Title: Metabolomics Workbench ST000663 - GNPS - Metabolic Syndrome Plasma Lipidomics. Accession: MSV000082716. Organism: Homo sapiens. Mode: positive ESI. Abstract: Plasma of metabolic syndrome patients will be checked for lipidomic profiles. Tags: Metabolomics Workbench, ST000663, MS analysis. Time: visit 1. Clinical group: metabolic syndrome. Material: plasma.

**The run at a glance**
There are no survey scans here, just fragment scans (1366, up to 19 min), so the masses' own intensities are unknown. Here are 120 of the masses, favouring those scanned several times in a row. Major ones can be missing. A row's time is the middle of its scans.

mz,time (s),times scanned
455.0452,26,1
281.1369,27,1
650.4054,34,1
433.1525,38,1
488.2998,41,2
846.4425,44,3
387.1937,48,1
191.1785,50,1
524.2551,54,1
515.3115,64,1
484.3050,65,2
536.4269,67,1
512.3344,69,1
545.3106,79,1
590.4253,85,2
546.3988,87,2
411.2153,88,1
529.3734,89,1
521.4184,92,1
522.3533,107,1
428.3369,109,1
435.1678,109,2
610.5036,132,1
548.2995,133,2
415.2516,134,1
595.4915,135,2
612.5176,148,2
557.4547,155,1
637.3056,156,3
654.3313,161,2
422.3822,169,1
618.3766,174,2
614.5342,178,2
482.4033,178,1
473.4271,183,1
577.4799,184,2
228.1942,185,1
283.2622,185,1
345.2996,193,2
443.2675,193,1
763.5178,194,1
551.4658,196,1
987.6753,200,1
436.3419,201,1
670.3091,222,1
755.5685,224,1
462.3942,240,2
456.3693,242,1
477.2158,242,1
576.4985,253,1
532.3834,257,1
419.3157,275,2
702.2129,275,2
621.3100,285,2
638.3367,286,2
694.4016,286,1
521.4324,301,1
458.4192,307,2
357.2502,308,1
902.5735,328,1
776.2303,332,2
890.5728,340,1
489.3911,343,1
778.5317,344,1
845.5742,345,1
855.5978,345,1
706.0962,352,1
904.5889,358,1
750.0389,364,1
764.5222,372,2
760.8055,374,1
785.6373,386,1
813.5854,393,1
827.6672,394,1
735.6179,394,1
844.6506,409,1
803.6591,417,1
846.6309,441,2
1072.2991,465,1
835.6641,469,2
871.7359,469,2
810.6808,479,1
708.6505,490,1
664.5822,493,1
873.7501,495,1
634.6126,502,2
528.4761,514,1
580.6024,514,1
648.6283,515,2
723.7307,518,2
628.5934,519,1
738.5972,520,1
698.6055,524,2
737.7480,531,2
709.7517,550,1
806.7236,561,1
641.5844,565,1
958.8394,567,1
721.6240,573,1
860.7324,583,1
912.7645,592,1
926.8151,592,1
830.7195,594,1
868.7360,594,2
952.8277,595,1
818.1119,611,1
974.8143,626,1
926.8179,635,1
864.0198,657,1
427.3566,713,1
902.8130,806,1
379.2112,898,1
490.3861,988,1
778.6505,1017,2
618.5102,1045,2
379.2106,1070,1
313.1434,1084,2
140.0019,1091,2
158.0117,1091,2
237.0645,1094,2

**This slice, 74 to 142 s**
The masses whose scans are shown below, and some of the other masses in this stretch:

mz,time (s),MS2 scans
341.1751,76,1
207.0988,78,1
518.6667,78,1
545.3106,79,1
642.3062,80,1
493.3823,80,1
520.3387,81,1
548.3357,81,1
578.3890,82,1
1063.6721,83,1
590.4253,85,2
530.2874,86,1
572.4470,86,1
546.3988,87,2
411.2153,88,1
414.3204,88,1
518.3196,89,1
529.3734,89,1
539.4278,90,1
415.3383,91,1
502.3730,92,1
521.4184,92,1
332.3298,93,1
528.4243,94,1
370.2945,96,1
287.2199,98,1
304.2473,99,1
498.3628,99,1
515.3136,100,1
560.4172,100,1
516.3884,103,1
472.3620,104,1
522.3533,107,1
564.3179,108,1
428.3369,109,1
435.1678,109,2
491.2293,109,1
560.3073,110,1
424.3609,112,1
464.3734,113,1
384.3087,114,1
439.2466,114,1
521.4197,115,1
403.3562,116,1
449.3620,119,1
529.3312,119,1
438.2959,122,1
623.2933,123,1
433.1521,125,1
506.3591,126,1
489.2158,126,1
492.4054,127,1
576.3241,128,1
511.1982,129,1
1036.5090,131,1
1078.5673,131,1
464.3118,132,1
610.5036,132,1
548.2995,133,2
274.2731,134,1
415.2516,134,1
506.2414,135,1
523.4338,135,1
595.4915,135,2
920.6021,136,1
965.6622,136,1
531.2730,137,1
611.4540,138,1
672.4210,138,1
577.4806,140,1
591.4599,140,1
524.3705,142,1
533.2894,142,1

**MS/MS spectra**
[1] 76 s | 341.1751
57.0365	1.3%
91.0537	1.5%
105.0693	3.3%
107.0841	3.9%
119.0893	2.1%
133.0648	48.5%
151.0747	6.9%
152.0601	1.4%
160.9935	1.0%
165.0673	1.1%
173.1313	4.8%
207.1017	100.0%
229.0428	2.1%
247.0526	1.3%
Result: Likely formula C21H24O4 ([M+H]+, ion C21H25O4+). (p = 0.75).
Chance of each structure for C21H24O4 [M+H]+:
0.16 Bisphenol A diglycidyl ether, CC(C)(c1ccc(OCC2CO2)cc1)c1ccc(OCC2CO2)cc1
0.84 not listed

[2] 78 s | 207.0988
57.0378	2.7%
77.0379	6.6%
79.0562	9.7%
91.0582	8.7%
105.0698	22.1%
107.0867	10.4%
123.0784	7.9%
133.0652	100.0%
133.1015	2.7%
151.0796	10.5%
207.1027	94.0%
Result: Low-mass fragments fit 107.0867 C8H11+. No confident formula. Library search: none.

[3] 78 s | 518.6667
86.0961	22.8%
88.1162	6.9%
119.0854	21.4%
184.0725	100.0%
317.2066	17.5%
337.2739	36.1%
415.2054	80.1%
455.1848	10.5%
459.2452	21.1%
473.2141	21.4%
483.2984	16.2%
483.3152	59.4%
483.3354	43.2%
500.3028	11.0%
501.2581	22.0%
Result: Low-mass fragments fit 119.0854 C9H11+, 86.0961 C5H12N+. No confident formula. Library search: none.

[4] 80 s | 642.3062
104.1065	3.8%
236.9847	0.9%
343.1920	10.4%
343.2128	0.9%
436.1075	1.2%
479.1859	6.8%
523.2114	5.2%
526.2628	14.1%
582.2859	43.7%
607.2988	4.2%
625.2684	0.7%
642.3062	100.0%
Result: Precursor loses C2H4O2 to 582.2859. Low-mass fragments fit 104.1065 C5H14NO+. No confident formula. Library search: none.

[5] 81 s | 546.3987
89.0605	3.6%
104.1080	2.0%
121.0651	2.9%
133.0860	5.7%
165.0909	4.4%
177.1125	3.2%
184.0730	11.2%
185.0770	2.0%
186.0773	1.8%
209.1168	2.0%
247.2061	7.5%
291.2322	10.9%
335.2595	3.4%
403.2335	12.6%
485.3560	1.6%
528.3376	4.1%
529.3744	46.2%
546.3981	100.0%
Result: Precursor loses NH3 to 529.3744. Likely formula C29H52O8 ([M+NH4]+, ion C29H56NO8+). (p = 0.72).
Chance of each structure for C29H52O8 [M+NH4]+:
0.21 CCCCCCCCCc1ccc(OCCOCCOCCOCCOCCOCCOCCO)cc1
0.06 CCCCCCC(C)(C)c1ccc(OCCOCCOCCOCCOCCOCCOCCO)cc1
0.73 not listed

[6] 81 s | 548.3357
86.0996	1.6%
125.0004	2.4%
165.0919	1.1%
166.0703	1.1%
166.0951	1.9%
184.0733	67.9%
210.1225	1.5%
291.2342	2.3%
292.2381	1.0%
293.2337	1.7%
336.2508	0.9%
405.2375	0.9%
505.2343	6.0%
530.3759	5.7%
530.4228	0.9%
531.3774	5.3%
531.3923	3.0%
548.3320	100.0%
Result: Best ion formula, uncertain: C27H51NO8P+. (p = 0.82)

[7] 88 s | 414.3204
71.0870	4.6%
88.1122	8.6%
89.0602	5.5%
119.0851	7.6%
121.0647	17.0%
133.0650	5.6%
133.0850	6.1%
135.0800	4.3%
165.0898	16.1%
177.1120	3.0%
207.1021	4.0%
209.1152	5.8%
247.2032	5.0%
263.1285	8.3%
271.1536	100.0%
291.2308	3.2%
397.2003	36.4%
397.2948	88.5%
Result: Precursor loses NH3 to 397.2948. Low-mass fragments fit 119.0851 C9H11+, 89.0602 C4H9O2+, 88.1122 C5H14N+. No confident formula. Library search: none.

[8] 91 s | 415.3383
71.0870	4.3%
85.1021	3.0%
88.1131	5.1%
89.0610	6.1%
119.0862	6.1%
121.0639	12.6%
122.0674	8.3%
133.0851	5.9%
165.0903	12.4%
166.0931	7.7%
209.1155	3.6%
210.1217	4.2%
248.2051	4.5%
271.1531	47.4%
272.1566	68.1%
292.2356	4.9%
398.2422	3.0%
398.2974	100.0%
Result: Low-mass fragments fit 119.0862 C9H11+, 88.1131 C5H14N+. No confident formula. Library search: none.

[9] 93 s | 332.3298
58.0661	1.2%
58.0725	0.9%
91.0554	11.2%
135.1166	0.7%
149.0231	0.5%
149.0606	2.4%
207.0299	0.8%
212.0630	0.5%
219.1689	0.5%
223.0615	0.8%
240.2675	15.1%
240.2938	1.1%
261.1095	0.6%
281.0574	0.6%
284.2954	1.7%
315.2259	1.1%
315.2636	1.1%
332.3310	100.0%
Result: Likely Benzyl-dimethyl-tetradecylammonium, CCCCCCCCCCCCCC[N+](C)(C)Cc1ccccc1 or a close isomer (C23H42N, [M]+). This scan alone may not settle the call. (p = 0.76).
Chance of each structure for C23H42N [M]+:
0.40 Benzyl-dimethyl-tetradecylammonium, CCCCCCCCCCCCCC[N+](C)(C)Cc1ccccc1
0.60 not listed

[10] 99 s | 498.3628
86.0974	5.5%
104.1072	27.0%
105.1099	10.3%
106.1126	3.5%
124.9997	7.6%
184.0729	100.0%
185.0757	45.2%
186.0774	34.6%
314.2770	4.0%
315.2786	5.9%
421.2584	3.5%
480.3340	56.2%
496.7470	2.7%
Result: Low-mass fragments fit 104.1072 C5H14NO+, 86.0974 C5H12N+. Possible markers: 104.1072 (choline). No confident formula. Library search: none.

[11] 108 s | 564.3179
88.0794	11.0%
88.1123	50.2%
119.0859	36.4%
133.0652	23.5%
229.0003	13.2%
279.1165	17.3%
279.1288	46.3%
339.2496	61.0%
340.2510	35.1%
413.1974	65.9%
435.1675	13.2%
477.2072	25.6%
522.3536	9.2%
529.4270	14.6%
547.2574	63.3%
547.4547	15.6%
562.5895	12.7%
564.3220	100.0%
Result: Low-mass fragments fit 119.0859 C9H11+, 88.1123 C5H14N+. No confident formula. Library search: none.

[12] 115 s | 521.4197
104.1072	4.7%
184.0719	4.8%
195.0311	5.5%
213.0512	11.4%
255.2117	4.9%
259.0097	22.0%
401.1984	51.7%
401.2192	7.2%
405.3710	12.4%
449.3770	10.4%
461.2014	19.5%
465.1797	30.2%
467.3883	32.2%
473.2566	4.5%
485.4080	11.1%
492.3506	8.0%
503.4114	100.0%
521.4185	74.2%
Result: Precursor loses H2O to 503.4114, 3 H2O to 467.3883. Best ion formula, uncertain: C32H57O5+. (p = 0.60).
Chance of each structure for C32H56O5 [M+H]+:
0.38 CCCCCCCCOC(=O)CCC(C)C1CCC2C3C(O)CC4CC(O)CCC4(C)C3CC(O)C12C
0.04 CC(C)CCCCCOC(=O)CCC(C)C1CCC2C3C(O)CC4CC(O)CCC4(C)C3CC(O)C12C
0.58 not listed

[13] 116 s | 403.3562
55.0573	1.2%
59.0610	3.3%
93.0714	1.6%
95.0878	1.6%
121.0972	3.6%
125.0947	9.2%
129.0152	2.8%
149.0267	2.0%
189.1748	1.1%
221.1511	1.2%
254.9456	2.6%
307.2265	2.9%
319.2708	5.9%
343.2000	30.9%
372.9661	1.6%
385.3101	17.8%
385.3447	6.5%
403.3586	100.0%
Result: Best ion formula, uncertain: C27H47O2+.

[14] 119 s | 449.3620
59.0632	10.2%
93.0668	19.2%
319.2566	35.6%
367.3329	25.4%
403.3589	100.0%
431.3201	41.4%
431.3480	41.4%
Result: Precursor loses CH2O2 to 403.3589. Best ion formula, uncertain: C28H49O4+. This ion alone may not settle the call.

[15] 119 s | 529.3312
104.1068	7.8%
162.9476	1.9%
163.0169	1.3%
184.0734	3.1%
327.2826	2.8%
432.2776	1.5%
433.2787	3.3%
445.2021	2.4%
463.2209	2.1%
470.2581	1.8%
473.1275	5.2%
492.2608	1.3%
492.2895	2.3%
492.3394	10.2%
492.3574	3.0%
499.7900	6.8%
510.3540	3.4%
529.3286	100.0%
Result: Precursor loses C3H9N to 470.2581. Low-mass fragments fit 104.1068 C5H14NO+. Possible markers: 104.1068 (choline). No confident formula. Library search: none.

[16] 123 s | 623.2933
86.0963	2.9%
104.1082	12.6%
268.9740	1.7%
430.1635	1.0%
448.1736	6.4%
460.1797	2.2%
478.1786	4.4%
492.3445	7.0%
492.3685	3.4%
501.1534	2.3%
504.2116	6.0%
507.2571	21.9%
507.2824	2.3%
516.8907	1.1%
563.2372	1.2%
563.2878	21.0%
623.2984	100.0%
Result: Low-mass fragments fit 104.1082 C5H14NO+, 86.0963 C5H12N+. Possible markers: 104.1082 (choline). No confident formula. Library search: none.

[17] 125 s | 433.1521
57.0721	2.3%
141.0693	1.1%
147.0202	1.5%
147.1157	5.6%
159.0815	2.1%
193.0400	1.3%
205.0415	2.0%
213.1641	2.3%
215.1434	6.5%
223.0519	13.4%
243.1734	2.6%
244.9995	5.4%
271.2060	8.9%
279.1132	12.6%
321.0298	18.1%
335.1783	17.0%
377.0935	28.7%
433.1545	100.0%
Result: Precursor loses H3PO4 to 335.1783. Tentative formulas, best first: C24H27NaO4P+ 0.09. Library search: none.

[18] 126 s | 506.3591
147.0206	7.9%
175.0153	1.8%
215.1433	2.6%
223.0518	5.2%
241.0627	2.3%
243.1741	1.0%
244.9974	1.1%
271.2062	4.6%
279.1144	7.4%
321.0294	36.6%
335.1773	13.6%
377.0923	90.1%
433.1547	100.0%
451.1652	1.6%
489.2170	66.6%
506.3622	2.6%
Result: Best ion formula, uncertain: C26H53NO6P+. Some main peaks are unassigned, so the spectrum may be mixed.

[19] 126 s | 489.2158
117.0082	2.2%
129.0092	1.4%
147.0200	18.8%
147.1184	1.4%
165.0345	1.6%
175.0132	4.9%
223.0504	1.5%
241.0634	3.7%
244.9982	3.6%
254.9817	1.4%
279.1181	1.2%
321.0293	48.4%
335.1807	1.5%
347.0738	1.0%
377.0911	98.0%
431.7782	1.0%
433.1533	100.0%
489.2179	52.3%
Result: Precursor loses C4H8 to 433.1533. Best ion formula, uncertain: C23H39O7P2+. This ion alone may not settle the call. (p = 0.66)

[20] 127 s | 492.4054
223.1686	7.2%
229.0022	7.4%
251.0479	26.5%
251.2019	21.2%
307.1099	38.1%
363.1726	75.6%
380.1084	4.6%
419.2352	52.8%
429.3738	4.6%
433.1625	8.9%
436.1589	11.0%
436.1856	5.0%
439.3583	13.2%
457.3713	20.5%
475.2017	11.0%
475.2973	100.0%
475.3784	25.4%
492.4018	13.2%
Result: Precursor loses NH3 to 475.3784, H2O + NH3 to 457.3713. No confident formula. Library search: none.

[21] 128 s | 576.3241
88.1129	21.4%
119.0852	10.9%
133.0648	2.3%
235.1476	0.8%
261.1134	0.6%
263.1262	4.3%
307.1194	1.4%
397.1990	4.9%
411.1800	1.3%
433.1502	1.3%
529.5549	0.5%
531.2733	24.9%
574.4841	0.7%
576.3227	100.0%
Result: Low-mass fragments fit 119.0852 C9H11+, 88.1129 C5H14N+. Tentative formulas, best first: C26H52NNaO9P+ 0.11. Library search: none.

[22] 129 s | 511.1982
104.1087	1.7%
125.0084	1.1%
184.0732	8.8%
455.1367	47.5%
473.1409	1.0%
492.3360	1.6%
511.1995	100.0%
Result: Precursor loses C4H8 to 455.1367. Likely formula C23H38O7P2 ([M+Na]+, ion C23H38NaO7P2+). This ion alone may not settle the call. (p = 0.71)

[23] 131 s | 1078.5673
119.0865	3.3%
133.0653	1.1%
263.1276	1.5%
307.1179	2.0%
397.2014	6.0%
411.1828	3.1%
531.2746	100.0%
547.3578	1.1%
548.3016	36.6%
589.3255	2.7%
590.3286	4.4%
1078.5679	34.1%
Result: Best ion formula, uncertain: C66H80NO12+. This ion alone may not settle the call. Some main peaks are unassigned, so the spectrum may be mixed.

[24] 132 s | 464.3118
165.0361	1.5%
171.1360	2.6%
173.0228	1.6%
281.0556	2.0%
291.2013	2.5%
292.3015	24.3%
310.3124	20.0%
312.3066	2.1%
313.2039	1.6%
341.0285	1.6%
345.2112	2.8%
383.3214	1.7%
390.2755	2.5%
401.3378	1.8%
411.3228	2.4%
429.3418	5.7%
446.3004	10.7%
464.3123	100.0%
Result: Likely the lipid LPE O-18:2 (C23H46NO6P, [M+H]+). This scan alone may not settle the call. (p = 0.87)

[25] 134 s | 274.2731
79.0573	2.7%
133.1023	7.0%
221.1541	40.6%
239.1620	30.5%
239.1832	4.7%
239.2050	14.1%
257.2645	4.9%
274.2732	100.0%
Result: Best ion formula, uncertain: C16H36NO2+.

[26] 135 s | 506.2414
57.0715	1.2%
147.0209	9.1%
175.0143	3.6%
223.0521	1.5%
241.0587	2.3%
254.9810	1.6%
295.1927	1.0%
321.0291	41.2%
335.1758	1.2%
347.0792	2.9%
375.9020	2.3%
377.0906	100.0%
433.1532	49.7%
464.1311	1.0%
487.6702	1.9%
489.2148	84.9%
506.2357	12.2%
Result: Precursor loses NH3 to 489.2148. Likely formula C23H38O7P2 ([M+NH4]+, ion C23H42NO7P2+). (p = 0.81).
Chance of each structure for C23H38O7P2 [M+NH4]+:
0.18 CC(C)(C)c1cc(C(C)(C)C)c(OP2OCC3(CO2)COP(=O)(O)OC3)c(C(C)(C)C)c1 (in silico)
0.82 not listed

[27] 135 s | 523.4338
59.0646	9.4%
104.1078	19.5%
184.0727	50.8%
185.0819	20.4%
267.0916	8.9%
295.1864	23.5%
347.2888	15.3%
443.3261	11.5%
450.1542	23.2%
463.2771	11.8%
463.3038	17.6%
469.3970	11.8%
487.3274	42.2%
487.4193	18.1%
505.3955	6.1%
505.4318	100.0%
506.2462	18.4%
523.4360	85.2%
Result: Low-mass fragments fit 104.1078 C5H14NO+. Possible markers: 104.1078 (choline). No confident formula. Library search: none.

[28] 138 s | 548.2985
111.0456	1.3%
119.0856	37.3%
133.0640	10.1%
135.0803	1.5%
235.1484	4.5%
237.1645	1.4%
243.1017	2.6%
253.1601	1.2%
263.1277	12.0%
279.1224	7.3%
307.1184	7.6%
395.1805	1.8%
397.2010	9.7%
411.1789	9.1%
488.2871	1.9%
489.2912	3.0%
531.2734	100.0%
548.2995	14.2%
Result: Precursor loses NH3 to 531.2734. Likely formula C33H38O6 ([M+NH4]+, ion C33H42NO6+). (p = 0.90)

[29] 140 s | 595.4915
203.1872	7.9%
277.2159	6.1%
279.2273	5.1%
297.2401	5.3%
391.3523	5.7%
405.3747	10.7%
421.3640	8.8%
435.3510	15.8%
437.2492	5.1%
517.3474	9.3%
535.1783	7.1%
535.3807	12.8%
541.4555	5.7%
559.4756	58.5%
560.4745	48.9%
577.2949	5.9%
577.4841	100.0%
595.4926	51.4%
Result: Precursor loses H2O to 577.4841. Likely formula C36H66O6 ([M+H]+, ion C36H67O6+). This scan alone may not settle the call. (p = 0.72)

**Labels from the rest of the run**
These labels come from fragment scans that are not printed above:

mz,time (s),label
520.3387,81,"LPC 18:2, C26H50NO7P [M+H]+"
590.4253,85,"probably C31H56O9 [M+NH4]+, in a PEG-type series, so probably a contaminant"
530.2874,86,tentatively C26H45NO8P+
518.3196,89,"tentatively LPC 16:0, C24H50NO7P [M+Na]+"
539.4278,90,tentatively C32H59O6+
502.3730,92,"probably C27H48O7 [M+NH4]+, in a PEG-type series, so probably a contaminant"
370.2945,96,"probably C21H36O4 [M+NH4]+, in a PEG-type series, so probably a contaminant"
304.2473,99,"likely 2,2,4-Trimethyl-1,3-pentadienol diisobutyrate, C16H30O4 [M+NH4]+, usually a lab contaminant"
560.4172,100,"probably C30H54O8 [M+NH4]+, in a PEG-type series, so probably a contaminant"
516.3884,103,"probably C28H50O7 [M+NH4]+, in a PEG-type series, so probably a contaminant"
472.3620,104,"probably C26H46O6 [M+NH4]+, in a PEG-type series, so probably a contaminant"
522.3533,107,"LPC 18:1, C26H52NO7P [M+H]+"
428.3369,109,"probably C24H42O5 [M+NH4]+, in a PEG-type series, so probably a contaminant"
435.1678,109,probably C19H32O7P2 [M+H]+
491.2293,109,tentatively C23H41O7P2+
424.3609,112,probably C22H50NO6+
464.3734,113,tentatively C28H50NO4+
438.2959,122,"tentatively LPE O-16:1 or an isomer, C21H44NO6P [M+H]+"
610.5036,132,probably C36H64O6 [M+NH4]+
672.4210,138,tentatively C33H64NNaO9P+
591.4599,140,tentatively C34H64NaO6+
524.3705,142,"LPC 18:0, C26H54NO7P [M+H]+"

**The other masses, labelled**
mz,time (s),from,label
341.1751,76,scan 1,probably C21H24O4 [M+H]+
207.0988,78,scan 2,unlabelled
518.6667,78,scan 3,unlabelled
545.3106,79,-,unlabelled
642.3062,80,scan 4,unlabelled
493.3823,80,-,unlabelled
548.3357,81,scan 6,tentatively C27H51NO8P+
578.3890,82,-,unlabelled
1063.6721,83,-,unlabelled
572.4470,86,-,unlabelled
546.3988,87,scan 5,"probably C29H52O8 [M+NH4]+, in a PEG-type series, so probably a contaminant"
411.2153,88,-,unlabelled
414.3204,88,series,"probably an ethoxylated polymer, in a series 44.026 Da apart in neutral mass"
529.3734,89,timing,"probably [M+H]+ of the molecule that gives 546.3988 (C29H52O8), in a PEG-type series, so probably a contaminant"
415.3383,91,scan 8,unlabelled
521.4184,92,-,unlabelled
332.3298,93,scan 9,"likely Benzyl-dimethyl-tetradecylammonium or an isomer, C23H42N [M]+, usually a lab contaminant"
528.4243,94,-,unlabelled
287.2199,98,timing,"probably [M+H]+ of the molecule that gives 304.2473 (C16H30O4), usually a lab contaminant"
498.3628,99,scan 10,unlabelled
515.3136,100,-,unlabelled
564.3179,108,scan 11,unlabelled
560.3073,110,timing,probably [M+K]+ of the molecule that gives 522.3533 (LPC 18:1)
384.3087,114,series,"probably an ethoxylated polymer, in a series 44.026 Da apart in neutral mass"
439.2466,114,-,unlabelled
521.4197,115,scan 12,tentatively C32H57O5+
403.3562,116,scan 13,tentatively C27H47O2+
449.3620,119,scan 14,tentatively C28H49O4+
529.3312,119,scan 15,unlabelled
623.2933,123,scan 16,unlabelled
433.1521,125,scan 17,unlabelled
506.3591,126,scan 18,tentatively C26H53NO6P+ (the spectrum may be mixed)
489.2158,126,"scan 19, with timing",probably [M+H]+ of the molecule that gives 511.1982 (C23H38O7P2)
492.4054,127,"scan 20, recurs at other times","unlabelled (perhaps background, or a peak's tail)"
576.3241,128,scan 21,unlabelled
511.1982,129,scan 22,probably C23H38O7P2 [M+Na]+
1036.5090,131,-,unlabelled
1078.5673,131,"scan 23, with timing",probably [2M+NH4]+ of the molecule that gives 548.2995 (C33H38O6)
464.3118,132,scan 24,"likely LPE O-18:2, C23H46NO6P [M+H]+"
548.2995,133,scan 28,probably C33H38O6 [M+NH4]+
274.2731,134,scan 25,tentatively C16H36NO2+
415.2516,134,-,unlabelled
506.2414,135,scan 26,probably C23H38O7P2 [M+NH4]+
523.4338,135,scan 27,unlabelled
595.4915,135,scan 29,probably C36H66O6 [M+H]+
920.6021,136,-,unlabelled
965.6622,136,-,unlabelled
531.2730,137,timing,probably [M+H]+ of the molecule that gives 548.2995 (C33H38O6)
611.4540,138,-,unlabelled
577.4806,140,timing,probably [M+H-H2O]+ of the molecule that gives 595.4915 (C36H66O6)
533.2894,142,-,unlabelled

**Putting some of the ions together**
- At 87 s, 2 masses probably come from one molecule, C29H52O8, in a PEG-type series, so probably a contaminant: 546.3988 [M+NH4]+ and 529.3734 [M+H]+.
- At 99 s, 2 masses probably come from one molecule, likely 2,2,4-Trimethyl-1,3-pentadienol diisobutyrate (C16H30O4), usually a lab contaminant: 304.2473 [M+NH4]+ and 287.2199 [M+H]+.
- At 107 s, 2 masses probably come from one molecule, LPC 18:1 (C26H52NO7P): 522.3533 [M+H]+ and 560.3073 [M+K]+.
- At 129 s, 2 masses probably come from one molecule, C23H38O7P2: 511.1982 [M+Na]+ and 489.2158 [M+H]+.
- At 133 s, 3 masses probably come from one molecule, C33H38O6: 548.2995 [M+NH4]+, 531.2730 [M+H]+ and 1078.5673 [2M+NH4]+.
- At 135 s, 2 masses probably come from one molecule, C36H66O6: 595.4915 [M+H]+ and 577.4806 [M+H-H2O]+.